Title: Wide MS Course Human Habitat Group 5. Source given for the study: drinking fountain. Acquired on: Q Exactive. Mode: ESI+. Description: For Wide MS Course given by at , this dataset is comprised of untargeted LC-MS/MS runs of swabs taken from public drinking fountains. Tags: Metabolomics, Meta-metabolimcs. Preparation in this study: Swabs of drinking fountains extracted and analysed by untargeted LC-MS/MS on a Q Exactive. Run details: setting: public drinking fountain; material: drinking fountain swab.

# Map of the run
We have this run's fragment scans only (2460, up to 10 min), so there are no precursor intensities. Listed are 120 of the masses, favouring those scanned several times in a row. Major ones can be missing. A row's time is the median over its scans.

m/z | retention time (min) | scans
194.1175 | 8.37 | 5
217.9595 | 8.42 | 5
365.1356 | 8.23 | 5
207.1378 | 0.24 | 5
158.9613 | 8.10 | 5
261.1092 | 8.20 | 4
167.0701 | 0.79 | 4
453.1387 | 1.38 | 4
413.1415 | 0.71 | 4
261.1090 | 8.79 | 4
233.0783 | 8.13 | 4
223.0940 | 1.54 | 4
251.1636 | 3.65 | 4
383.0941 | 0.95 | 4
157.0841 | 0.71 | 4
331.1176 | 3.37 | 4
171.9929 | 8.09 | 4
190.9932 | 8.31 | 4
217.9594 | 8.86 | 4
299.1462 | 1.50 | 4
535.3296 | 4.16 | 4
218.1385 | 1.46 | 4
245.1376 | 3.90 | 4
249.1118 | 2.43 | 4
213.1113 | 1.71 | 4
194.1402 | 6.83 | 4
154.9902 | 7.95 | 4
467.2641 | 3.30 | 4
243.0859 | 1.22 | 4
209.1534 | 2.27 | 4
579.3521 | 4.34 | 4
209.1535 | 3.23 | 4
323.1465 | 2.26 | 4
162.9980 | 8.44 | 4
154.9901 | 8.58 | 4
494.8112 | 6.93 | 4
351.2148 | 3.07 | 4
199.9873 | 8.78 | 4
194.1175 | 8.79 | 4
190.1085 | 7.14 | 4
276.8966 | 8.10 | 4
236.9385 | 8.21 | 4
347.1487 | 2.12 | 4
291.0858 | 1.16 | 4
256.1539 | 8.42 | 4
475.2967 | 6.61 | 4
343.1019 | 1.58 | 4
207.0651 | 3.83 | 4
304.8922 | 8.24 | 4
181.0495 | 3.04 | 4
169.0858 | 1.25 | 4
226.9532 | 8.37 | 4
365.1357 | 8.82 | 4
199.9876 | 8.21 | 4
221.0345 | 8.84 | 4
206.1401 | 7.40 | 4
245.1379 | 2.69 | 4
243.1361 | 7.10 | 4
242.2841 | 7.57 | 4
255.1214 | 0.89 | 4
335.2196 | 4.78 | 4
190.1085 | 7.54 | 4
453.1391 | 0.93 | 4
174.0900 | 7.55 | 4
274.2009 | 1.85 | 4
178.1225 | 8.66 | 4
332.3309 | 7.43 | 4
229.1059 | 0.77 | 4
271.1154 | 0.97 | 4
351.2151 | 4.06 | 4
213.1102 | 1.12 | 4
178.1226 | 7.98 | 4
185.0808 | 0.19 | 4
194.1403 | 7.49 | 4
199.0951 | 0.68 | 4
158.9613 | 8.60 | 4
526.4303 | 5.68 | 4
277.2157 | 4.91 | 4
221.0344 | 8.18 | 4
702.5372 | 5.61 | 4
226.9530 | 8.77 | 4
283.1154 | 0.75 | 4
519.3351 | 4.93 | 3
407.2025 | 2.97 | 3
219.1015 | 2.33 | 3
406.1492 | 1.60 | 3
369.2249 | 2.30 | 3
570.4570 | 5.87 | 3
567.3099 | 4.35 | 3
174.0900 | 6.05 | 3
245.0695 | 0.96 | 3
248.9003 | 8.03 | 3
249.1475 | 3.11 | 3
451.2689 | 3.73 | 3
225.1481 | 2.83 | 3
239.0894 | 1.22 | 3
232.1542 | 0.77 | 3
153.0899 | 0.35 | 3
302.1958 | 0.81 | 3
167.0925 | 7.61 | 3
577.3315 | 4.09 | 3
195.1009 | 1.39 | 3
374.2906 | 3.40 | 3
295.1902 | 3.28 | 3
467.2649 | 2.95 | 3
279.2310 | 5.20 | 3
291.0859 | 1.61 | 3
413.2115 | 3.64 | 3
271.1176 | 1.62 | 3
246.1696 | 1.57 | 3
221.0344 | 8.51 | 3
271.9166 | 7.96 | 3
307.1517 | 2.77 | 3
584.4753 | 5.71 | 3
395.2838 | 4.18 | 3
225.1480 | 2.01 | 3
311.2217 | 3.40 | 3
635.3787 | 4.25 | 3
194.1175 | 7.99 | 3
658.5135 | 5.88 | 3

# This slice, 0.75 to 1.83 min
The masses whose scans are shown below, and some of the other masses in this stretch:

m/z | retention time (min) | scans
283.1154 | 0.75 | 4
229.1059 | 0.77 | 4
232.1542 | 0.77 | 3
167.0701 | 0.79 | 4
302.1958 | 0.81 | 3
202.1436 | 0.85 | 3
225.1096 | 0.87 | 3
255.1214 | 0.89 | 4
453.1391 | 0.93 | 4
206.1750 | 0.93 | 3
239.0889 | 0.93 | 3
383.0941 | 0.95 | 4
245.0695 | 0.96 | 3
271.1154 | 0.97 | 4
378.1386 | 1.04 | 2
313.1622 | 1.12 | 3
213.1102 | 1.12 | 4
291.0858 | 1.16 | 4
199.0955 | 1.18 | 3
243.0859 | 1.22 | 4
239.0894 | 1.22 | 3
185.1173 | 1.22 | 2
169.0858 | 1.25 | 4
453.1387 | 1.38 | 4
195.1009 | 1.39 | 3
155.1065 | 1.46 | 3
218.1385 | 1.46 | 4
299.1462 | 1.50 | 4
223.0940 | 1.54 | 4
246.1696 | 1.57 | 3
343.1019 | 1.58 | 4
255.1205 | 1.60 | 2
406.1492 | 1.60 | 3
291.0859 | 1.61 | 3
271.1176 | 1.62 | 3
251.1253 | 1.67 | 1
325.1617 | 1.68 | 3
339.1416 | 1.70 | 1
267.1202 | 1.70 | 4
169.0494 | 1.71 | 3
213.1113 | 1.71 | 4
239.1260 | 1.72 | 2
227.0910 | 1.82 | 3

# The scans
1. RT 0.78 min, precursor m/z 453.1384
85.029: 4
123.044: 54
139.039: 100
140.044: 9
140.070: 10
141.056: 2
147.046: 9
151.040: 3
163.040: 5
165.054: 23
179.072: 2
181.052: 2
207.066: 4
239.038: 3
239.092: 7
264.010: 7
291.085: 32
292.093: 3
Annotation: Likely formula C21H24O11 ([M+H]+, ion C21H25O11+). (p = 0.98). Class: Flavonoids.
Peak formulas, by exact mass:
291.085 = C15H15O6+ (C6H10O5 lost)
239.092 = C12H15O5+
165.054 = C9H9O3+
163.040 = C9H7O3+
139.039 = C7H7O3+
123.044 = C7H7O2+
85.029 = C4H5O2+
Possible structures for C21H24O11 [M+H]+ (probability):
50% Catechin 7-O-glucopyranoside, OCC1OC(Oc2cc(O)c3c(c2)OC(c2ccc(O)c(O)c2)C(O)C3)C(O)C(O)C1O
17% Catechin-5-O-glucoside, OCC1OC(Oc2cc(O)cc3c2CC(O)C(c2ccc(O)c(O)c2)O3)C(O)C(O)C1O
7% Catechin 4'-O-glucopyranoside, OCC1OC(Oc2ccc(C3Oc4cc(O)cc(O)c4CC3O)cc2O)C(O)C(O)C1O
5% Catechin 3'-glucoside, OCC1OC(Oc2cc(C3Oc4cc(O)cc(O)c4CC3O)ccc2O)C(O)C(O)C1O
21% not listed

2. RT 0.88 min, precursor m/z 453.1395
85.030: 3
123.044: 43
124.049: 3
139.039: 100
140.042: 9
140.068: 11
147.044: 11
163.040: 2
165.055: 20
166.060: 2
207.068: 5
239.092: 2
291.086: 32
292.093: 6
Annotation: Likely formula C21H24O11 ([M+H]+, ion C21H25O11+). (p = 0.99). Class: Flavonoids.
Peak formulas, by exact mass:
291.086 = C15H15O6+ (C6H10O5 lost)
165.055 = C9H9O3+
147.044 = C9H7O2+
139.039 = C7H7O3+
123.044 = C7H7O2+
Possible structures for C21H24O11 [M+H]+ (probability):
50% Catechin 7-O-glucopyranoside, OCC1OC(Oc2cc(O)c3c(c2)OC(c2ccc(O)c(O)c2)C(O)C3)C(O)C(O)C1O
17% Catechin-5-O-glucoside, OCC1OC(Oc2cc(O)cc3c2CC(O)C(c2ccc(O)c(O)c2)O3)C(O)C(O)C1O
7% Catechin 4'-O-glucopyranoside, OCC1OC(Oc2ccc(C3Oc4cc(O)cc(O)c4CC3O)cc2O)C(O)C(O)C1O
5% Catechin 3'-glucoside, OCC1OC(Oc2cc(C3Oc4cc(O)cc(O)c4CC3O)ccc2O)C(O)C(O)C1O
21% not listed

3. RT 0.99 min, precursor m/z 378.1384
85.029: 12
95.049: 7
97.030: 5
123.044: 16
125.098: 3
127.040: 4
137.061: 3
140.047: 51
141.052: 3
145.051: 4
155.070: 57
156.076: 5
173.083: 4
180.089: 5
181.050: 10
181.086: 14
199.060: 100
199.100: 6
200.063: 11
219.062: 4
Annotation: Glucosyringic acid, COc1cc(C(=O)O)cc(OC)c1OC1OC(CO)C(O)C(O)C1O or a close isomer (C15H20O10, [M+NH4]+). (p = 0.94). Class: Tannins.
Peak formulas, by exact mass:
199.060 = C9H11O5+ (C6H13NO5 lost)
181.086 = C10H13O3+ (C5H11NO7 lost)
181.050 = C9H9O4+ (C6H15NO6 lost)
155.070 = C8H11O3+
140.047 = C7H8O3+•
123.044 = C7H7O2+
95.049 = C6H7O+
85.029 = C4H5O2+
Possible structures for C15H20O10 [M+NH4]+ (probability):
40% Glucosyringic acid, COc1cc(C(=O)O)cc(OC)c1OC1OC(CO)C(O)C(O)C1O
12% Benzoic acid + 1O, 2MeO, O-Hex, COc1cc(C(=O)OC2OC(CO)C(O)C(O)C2O)cc(OC)c1O
48% not listed

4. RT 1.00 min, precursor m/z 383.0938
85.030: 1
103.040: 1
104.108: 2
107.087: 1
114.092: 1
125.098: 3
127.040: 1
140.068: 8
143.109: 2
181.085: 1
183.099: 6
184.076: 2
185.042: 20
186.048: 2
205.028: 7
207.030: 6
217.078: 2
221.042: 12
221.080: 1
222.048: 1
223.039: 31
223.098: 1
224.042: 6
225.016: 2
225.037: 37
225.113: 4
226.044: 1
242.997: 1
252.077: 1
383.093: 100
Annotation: Likely formula C15H20O10 ([M+Na]+, ion C15H20NaO10+). (p = 0.95).
Peak formulas, by exact mass:
383.093 = C15H20NaO10+ precursor
225.113 = C12H17O4+ (C3H3NaO6 lost)
225.037 = C8H10NaO6+ (C7H10O4 lost)
221.042 = C9H10NaO5+ (C6H10O5 lost)
207.030 = C10H7O5+
185.042 = C6H10NaO5+ (C9H10O5 lost)
183.099 = C8H16NaO3+ (C7H4O7 lost)

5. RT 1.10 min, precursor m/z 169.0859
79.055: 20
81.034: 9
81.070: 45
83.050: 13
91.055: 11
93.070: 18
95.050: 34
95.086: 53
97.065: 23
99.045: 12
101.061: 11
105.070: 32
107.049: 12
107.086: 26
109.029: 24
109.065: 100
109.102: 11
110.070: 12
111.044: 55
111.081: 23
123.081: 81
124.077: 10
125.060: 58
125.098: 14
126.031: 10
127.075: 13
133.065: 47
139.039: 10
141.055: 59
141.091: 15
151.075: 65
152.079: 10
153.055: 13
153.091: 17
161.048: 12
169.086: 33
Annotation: Composition C9H13O3+; not identified further. (p = 1.00).
Peak formulas, by exact mass:
169.086 = C9H13O3+ precursor
153.055 = C8H9O3+ (CH4 lost)
151.075 = C9H11O2+ (H2O lost)
141.091 = C8H13O2+ (CO lost)
141.055 = C7H9O3+ (C2H4 lost)
139.039 = C7H7O3+ (C2H6 lost)
133.065 = C9H9O+ (2 H2O lost)
127.075 = C7H11O2+ (C2H2O lost)
126.031 = C6H6O3+•
125.060 = C7H9O2+ (C2H4O lost)
111.081 = C7H11O+ (C2H2O2 lost)
111.044 = C6H7O2+ (C3H6O lost)
109.065 = C7H9O+ (C2H4O2 lost)
109.029 = C6H5O2+ (C3H8O lost)
107.086 = C8H11+ (CH2O3 lost)
107.049 = C7H7O+ (C2H6O2 lost)
105.070 = C8H9+ (CH2O2 + H2O lost)
99.045 = C5H7O2+ (C4H6O lost)
97.065 = C6H9O+ (C3H4O2 lost)
95.086 = C7H11+ (C2H2O3 lost)
95.050 = C6H7O+ (C3H6O2 lost)
93.070 = C7H9+ (C2H4O3 lost)
91.055 = C7H7+ (C2H6O3 lost)
83.050 = C5H7O+ (C4H6O2 lost)
81.070 = C6H9+ (C3H4O3 lost)
81.034 = C5H5O+ (C4H8O2 lost)
79.055 = C6H7+ (C3H6O3 lost)

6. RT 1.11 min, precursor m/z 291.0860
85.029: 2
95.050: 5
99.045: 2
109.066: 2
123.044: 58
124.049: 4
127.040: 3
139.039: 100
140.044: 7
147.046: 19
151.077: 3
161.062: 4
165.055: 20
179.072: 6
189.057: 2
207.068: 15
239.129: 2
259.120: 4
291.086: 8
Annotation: epicatechin, C15H14O6, [M+H]+, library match (level 2). SMILES Oc1cc(O)c2c(c1)OC(c1ccc(O)c(O)c1)C(O)C2 The isomer 3`,4,4`,5,7-Pentahydroxyflavan (Oc1cc(O)c2c(c1)OC(c1ccc(O)c(O)c1)CC2O) fits about as well. (Phenylpropanoids and polyketides / Flavonoids).
Peak formulas, by exact mass:
291.086 = C15H15O6+ precursor
165.055 = C9H9O3+ (C6H6O3 lost)
139.039 = C7H7O3+ (C8H8O3 lost)
123.044 = C7H7O2+ (C8H8O4 lost)

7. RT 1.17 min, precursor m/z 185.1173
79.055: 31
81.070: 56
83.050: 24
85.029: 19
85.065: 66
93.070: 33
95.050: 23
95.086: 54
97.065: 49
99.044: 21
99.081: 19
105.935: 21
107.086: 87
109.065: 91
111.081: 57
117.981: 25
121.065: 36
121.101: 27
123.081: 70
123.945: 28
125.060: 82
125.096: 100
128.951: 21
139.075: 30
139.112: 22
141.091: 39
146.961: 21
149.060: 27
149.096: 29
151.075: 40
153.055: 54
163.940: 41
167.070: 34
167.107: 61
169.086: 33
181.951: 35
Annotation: Composition C10H17O3+; not identified further. (p = 1.00).
Peak formulas, by exact mass:
169.086 = C9H13O3+ (CH4 lost)
167.107 = C10H15O2+ (H2O lost)
151.075 = C9H11O2+
141.091 = C8H13O2+ (C2H4O lost)
139.112 = C9H15O+ (CH2O2 lost)
139.075 = C8H11O2+ (C2H6O lost)
125.060 = C7H9O2+ (C3H8O lost)
121.065 = C8H9O+
111.081 = C7H11O+ (C3H6O2 lost)
109.065 = C7H9O+ (C3H8O2 lost)
107.086 = C8H11+ (C2H6O3 lost)
99.081 = C6H11O+ (C4H6O2 lost)
99.044 = C5H7O2+ (C5H10O lost)
97.065 = C6H9O+ (C4H8O2 lost)
95.086 = C7H11+ (C3H6O3 lost)
95.050 = C6H7O+ (C4H10O2 lost)
93.070 = C7H9+ (C3H8O3 lost)
85.065 = C5H9O+ (C5H8O2 lost)
85.029 = C4H5O2+ (C6H12O lost)
83.050 = C5H7O+ (C5H10O2 lost)
81.070 = C6H9+ (C4H8O3 lost)
79.055 = C6H7+ (C4H10O3 lost)

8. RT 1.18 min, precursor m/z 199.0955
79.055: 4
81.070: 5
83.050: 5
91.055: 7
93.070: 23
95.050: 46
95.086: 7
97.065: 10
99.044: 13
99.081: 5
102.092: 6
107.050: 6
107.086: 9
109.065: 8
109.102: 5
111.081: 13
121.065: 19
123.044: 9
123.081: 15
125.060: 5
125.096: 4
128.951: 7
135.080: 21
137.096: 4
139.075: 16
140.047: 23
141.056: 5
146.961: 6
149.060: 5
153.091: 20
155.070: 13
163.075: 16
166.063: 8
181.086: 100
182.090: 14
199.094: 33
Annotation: Composition C10H15O4+; not identified further. (p = 1.00).
Peak formulas, by exact mass:
199.094 = C10H15O4+ precursor
181.086 = C10H13O3+ (H2O lost)
163.075 = C10H11O2+ (2 H2O lost)
155.070 = C8H11O3+ (C2H4O lost)
149.060 = C9H9O2+
141.056 = C7H9O3+ (C3H6O lost)
140.047 = C7H8O3+•
139.075 = C8H11O2+ (C2H4O2 lost)
137.096 = C9H13O+ (CH2O3 lost)
125.060 = C7H9O2+ (C3H6O2 lost)
123.044 = C7H7O2+ (C3H8O2 lost)
121.065 = C8H9O+ (C2H6O3 lost)
111.081 = C7H11O+ (C3H4O3 lost)
109.102 = C8H13+ (C2H2O4 lost)
109.065 = C7H9O+ (C3H6O3 lost)
107.086 = C8H11+ (C2H4O4 lost)
107.050 = C7H7O+ (C3H8O3 lost)
99.081 = C6H11O+ (C4H4O3 lost)
99.044 = C5H7O2+ (C5H8O2 lost)
97.065 = C6H9O+ (C4H6O3 lost)
95.086 = C7H11+ (C3H4O4 lost)
95.050 = C6H7O+ (C4H8O3 lost)
93.070 = C7H9+ (C3H6O4 lost)
91.055 = C7H7+ (C3H8O4 lost)
83.050 = C5H7O+ (C5H8O3 lost)
81.070 = C6H9+ (C4H6O4 lost)
79.055 = C6H7+ (C4H8O4 lost)

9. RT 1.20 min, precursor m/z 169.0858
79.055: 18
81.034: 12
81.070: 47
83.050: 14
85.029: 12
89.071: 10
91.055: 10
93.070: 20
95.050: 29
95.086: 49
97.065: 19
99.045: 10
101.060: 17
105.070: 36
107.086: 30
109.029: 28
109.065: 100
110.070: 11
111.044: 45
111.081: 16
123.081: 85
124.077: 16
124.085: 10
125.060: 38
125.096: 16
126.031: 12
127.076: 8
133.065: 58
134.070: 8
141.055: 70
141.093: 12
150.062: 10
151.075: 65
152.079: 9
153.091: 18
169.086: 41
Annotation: Composition C9H13O3+; not identified further. (p = 1.00).
Peak formulas, by exact mass:
169.086 = C9H13O3+ precursor
151.075 = C9H11O2+ (H2O lost)
141.055 = C7H9O3+ (C2H4 lost)
133.065 = C9H9O+ (2 H2O lost)
127.076 = C7H11O2+ (C2H2O lost)
126.031 = C6H6O3+•
125.060 = C7H9O2+ (C2H4O lost)
111.081 = C7H11O+ (C2H2O2 lost)
111.044 = C6H7O2+ (C3H6O lost)
109.065 = C7H9O+ (C2H4O2 lost)
109.029 = C6H5O2+ (C3H8O lost)
107.086 = C8H11+ (CH2O3 lost)
105.070 = C8H9+ (CH2O2 + H2O lost)
101.060 = C5H9O2+ (C4H4O lost)
99.045 = C5H7O2+ (C4H6O lost)
97.065 = C6H9O+ (C3H4O2 lost)
95.086 = C7H11+ (C2H2O3 lost)
95.050 = C6H7O+ (C3H6O2 lost)
93.070 = C7H9+ (C2H4O3 lost)
91.055 = C7H7+ (C2H6O3 lost)
85.029 = C4H5O2+ (C5H8O lost)
83.050 = C5H7O+ (C4H6O2 lost)
81.070 = C6H9+ (C3H4O3 lost)
81.034 = C5H5O+ (C4H8O2 lost)
79.055 = C6H7+ (C3H6O3 lost)

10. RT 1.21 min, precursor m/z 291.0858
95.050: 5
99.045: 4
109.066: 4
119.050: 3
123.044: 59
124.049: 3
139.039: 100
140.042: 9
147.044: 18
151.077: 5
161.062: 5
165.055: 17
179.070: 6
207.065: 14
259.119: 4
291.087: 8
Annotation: Level 2: epicatechin | C15H14O6 | [M+H]+ | Oc1cc(O)c2c(c1)OC(c1ccc(O)c(O)c1)C(O)C2 The spectrum does not separate it from 3`,4,4`,5,7-Pentahydroxyflavan (Oc1cc(O)c2c(c1)OC(c1ccc(O)c(O)c1)CC2O). Belongs to Phenylpropanoids and polyketides / Flavonoids.
Peak formulas, by exact mass:
291.087 = C15H15O6+ precursor
207.065 = C11H11O4+ (C4H4O2 lost)
179.070 = C10H11O3+ (C5H4O3 lost)
165.055 = C9H9O3+ (C6H6O3 lost)
147.044 = C9H7O2+ (C6H8O4 lost)
139.039 = C7H7O3+ (C8H8O3 lost)
123.044 = C7H7O2+ (C8H8O4 lost)
119.050 = C8H7O+ (C7H8O5 lost)

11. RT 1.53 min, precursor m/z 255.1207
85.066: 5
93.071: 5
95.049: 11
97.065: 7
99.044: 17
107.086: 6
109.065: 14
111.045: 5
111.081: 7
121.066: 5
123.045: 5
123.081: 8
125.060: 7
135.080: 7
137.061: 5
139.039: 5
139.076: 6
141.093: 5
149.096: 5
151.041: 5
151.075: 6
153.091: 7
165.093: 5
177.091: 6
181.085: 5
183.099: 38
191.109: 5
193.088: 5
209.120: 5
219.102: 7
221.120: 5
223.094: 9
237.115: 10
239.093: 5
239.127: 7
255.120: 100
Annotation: Best ion formula, uncertain: C11H20NaO5+. This spectrum alone may not be enough to confirm it. (p = 0.52).
Peak formulas, by exact mass:
255.120 = C11H20NaO5+ precursor
223.094 = C10H16NaO4+ (CH4O lost)
183.099 = C8H16NaO3+ (C3H4O2 lost)
181.085 = C10H13O3+
177.091 = C11H13O2+
151.075 = C9H11O2+
139.076 = C8H11O2+
139.039 = C7H7O3+
125.060 = C7H9O2+
123.045 = C7H7O2+
111.081 = C7H11O+ (C4H9NaO4 lost)
111.045 = C6H7O2+
109.065 = C7H9O+
107.086 = C8H11+
99.044 = C5H7O2+ (C6H13NaO3 lost)
97.065 = C6H9O+ (C5H11NaO4 lost)
95.049 = C6H7O+

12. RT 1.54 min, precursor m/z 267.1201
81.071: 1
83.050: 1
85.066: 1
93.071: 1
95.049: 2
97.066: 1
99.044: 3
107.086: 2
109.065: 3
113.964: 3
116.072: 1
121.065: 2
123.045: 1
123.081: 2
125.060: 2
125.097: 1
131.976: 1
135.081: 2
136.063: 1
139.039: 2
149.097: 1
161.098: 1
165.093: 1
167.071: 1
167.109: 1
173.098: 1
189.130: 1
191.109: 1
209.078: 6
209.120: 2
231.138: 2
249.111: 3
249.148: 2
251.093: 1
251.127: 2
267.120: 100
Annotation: Best ion formula, uncertain: C12H20NaO5+. (p = 0.56).
Peak formulas, by exact mass:
267.120 = C12H20NaO5+ precursor
249.111 = C12H18NaO4+ (H2O lost)
209.078 = C9H14NaO4+ (C3H6O lost)
167.071 = C9H11O3+
139.039 = C7H7O3+
125.060 = C7H9O2+ (C5H11NaO3 lost)
121.065 = C8H9O+
109.065 = C7H9O+ (C5H11NaO4 lost)
107.086 = C8H11+ (C4H9NaO5 lost)
99.044 = C5H7O2+ (C7H13NaO3 lost)
97.066 = C6H9O+ (C6H11NaO4 lost)
95.049 = C6H7O+ (C6H13NaO4 lost)
81.071 = C6H9+ (C6H11NaO5 lost)

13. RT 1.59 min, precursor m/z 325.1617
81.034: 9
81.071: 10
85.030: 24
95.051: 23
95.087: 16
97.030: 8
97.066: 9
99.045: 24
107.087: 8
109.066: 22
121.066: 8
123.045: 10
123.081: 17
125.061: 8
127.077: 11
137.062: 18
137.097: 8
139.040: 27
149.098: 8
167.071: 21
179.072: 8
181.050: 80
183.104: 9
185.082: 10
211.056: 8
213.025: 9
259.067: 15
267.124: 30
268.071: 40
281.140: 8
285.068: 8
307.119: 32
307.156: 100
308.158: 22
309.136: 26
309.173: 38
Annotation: Fragments with one fitting formula: 137.097 C9H13O+, 125.061 C7H9O2+, 123.045 C7H7O2+, 121.066 C8H9O+, 97.066 C6H9O+, 95.087 C7H11+, 81.071 C6H9+, 81.034 C5H5O+.

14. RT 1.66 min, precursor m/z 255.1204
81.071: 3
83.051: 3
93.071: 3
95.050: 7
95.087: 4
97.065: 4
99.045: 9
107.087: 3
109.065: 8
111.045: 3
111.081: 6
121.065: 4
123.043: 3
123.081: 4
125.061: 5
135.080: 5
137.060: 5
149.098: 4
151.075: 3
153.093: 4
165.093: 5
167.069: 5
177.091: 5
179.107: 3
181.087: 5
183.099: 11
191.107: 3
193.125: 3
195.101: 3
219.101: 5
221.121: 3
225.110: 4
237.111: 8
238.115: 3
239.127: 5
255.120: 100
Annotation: Best ion formula, uncertain: C11H20NaO5+. This spectrum alone may not be enough to confirm it. (p = 0.64).
Peak formulas, by exact mass:
255.120 = C11H20NaO5+ precursor
237.111 = C11H18NaO4+ (H2O lost)
225.110 = C10H18NaO4+ (CH2O lost)
195.101 = C11H15O3+
183.099 = C8H16NaO3+ (C3H4O2 lost)
181.087 = C10H13O3+
179.107 = C11H15O2+
177.091 = C11H13O2+
167.069 = C7H12NaO3+ (C4H8O2 lost)
151.075 = C9H11O2+
137.060 = C8H9O2+
121.065 = C8H9O+
111.081 = C7H11O+ (C4H9NaO4 lost)
111.045 = C6H7O2+
109.065 = C7H9O+
99.045 = C5H7O2+ (C6H13NaO3 lost)
97.065 = C6H9O+ (C5H11NaO4 lost)
95.050 = C6H7O+
81.071 = C6H9+ (C5H11NaO5 lost)

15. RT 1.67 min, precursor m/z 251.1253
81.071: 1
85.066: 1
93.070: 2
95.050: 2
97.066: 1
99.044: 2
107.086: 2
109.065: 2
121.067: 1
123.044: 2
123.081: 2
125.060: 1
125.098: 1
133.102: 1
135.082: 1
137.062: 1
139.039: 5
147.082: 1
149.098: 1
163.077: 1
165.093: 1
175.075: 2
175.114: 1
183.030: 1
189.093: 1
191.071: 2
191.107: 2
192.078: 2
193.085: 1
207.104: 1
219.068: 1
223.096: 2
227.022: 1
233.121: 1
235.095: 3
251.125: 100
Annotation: Likely formula C12H20O4 ([M+Na]+, ion C12H20NaO4+).

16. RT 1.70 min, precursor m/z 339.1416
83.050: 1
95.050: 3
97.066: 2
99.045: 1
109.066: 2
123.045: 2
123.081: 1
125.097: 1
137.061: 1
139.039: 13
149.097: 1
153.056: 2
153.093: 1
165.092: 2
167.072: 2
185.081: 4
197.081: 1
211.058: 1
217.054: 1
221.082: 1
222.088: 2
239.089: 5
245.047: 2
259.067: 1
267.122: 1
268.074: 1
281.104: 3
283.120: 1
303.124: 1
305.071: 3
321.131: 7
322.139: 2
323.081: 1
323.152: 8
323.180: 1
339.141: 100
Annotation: Best ion formula, uncertain: C15H24NaO7+. This spectrum alone may not be enough to confirm it. (p = 0.64).
Peak formulas, by exact mass:
339.141 = C15H24NaO7+ precursor
322.139 = C15H23NaO6+•
321.131 = C15H22NaO6+ (H2O lost)
239.089 = C10H16NaO5+ (C5H8O2 lost)
221.082 = C12H13O4+
211.058 = C8H12NaO5+ (C7H12O2 lost)
197.081 = C10H13O4+ (C5H11NaO3 lost)
185.081 = C9H13O4+ (C6H11NaO3 lost)
165.092 = C10H13O2+ (C5H11NaO5 lost)
139.039 = C7H7O3+
137.061 = C8H9O2+
123.045 = C7H7O2+
97.066 = C6H9O+
83.050 = C5H7O+

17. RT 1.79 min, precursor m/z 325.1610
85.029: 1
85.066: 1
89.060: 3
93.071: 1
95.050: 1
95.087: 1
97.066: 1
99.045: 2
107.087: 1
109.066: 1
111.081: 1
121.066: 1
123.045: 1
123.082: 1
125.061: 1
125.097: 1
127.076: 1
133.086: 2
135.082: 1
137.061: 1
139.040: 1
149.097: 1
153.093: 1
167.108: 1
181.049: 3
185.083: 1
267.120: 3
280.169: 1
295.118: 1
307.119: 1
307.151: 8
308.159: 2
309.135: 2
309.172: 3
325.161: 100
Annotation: Likely formula C15H26O6 ([M+Na]+, ion C15H26NaO6+). (p = 0.78).
Peak formulas, by exact mass:
325.161 = C15H26NaO6+ precursor
307.151 = C15H24NaO5+ (H2O lost)
267.120 = C12H20NaO5+ (C3H6O lost)
139.040 = C7H7O3+
127.076 = C7H11O2+ (C8H15NaO4 lost)
123.045 = C7H7O2+
111.081 = C7H11O+
99.045 = C5H7O2+
97.066 = C6H9O+
95.087 = C7H11+
95.050 = C6H7O+
93.071 = C7H9+
89.060 = C4H9O2+
85.066 = C5H9O+
85.029 = C4H5O2+

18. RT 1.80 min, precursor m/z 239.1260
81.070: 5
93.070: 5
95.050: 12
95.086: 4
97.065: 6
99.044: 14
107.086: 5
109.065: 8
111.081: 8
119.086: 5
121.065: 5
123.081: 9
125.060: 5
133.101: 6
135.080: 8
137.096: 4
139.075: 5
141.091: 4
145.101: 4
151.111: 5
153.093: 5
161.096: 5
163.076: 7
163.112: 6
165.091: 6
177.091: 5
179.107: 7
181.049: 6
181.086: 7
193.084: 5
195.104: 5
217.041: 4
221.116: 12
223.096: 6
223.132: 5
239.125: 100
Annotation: Losses from the precursor: H2O to 221.116, C2H6O to 193.084. Ranked ion formulas (unconfirmed): C13H19O4+, score 0.86. Top candidate: [M+H]+ of C13H18O4. Under C13H19O4+: fragments: 223.096 C12H15O4+, 221.116 C13H17O3+, 181.086 C10H13O3+, 181.049 C9H9O4+, 179.107 C11H15O2+, 177.091 C11H13O2+, 165.091 C10H13O2+, 163.112 C11H15O+, 163.076 C10H11O2+, 161.096 C11H13O+, 151.111 C10H15O+, 145.101 C11H13+, 141.091 C8H13O2+, 139.075 C8H11O2+, 137.096 C9H13O+, 125.060 C7H9O2+, 121.065 C8H9O+, 119.086 C9H11+, 111.081 C7H11O+, 109.065 C7H9O+, 107.086 C8H11+, 99.044 C5H7O2+, 97.065 C6H9O+, 95.086 C7H11+, 95.050 C6H7O+, 93.070 C7H9+, 81.070 C6H9+. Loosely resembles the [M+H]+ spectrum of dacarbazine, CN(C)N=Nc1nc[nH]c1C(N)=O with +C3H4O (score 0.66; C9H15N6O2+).

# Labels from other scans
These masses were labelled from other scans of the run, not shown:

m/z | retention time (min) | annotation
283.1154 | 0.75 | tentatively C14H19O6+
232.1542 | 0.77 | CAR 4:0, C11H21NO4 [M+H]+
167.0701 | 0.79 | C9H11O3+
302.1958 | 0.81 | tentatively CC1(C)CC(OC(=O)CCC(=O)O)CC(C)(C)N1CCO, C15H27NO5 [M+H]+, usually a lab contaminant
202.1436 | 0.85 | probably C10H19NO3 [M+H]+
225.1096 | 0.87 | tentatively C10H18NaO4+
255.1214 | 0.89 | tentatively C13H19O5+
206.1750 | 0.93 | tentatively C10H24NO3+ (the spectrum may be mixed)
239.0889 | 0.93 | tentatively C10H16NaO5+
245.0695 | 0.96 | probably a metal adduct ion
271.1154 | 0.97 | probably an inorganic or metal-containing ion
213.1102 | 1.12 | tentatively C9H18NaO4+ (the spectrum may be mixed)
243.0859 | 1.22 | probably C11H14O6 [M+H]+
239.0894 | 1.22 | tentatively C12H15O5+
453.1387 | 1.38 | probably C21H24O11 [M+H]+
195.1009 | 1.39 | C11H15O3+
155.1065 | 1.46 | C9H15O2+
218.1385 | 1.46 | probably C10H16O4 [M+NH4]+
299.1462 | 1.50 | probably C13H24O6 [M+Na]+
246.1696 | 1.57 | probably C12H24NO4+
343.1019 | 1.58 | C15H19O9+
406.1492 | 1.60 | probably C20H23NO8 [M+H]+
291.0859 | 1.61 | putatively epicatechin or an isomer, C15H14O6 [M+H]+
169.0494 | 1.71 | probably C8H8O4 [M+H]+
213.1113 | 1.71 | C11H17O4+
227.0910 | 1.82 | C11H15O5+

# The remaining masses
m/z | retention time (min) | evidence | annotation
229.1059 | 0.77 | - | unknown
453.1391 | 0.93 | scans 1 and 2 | probably C21H24O11 [M+H]+
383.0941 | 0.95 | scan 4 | probably C15H20O10 [M+Na]+
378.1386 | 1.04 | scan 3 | Glucosyringic acid or an isomer, C15H20O10 [M+NH4]+
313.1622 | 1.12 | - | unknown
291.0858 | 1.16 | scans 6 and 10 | putatively epicatechin or an isomer, C15H14O6 [M+H]+
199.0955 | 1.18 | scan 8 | C10H15O4+
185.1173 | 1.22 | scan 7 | C10H17O3+
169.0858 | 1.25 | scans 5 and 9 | C9H13O3+
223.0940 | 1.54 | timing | probably [M+Na]+ of the molecule that gives 218.1385 (C10H16O4)
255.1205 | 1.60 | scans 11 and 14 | tentatively C11H20NaO5+
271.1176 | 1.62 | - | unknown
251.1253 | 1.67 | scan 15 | probably C12H20O4 [M+Na]+
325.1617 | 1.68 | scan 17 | probably C15H26O6 [M+Na]+
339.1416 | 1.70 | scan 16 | tentatively C15H24NaO7+
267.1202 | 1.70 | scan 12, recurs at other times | tentatively C12H20NaO5+ (perhaps background, or a peak's tail)
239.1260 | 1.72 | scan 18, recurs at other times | unknown (perhaps background, or a peak's tail)

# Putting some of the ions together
- At 1.46 min, 2 masses probably come from one molecule, C10H16O4: 218.1385 [M+NH4]+ and 223.0940 [M+Na]+.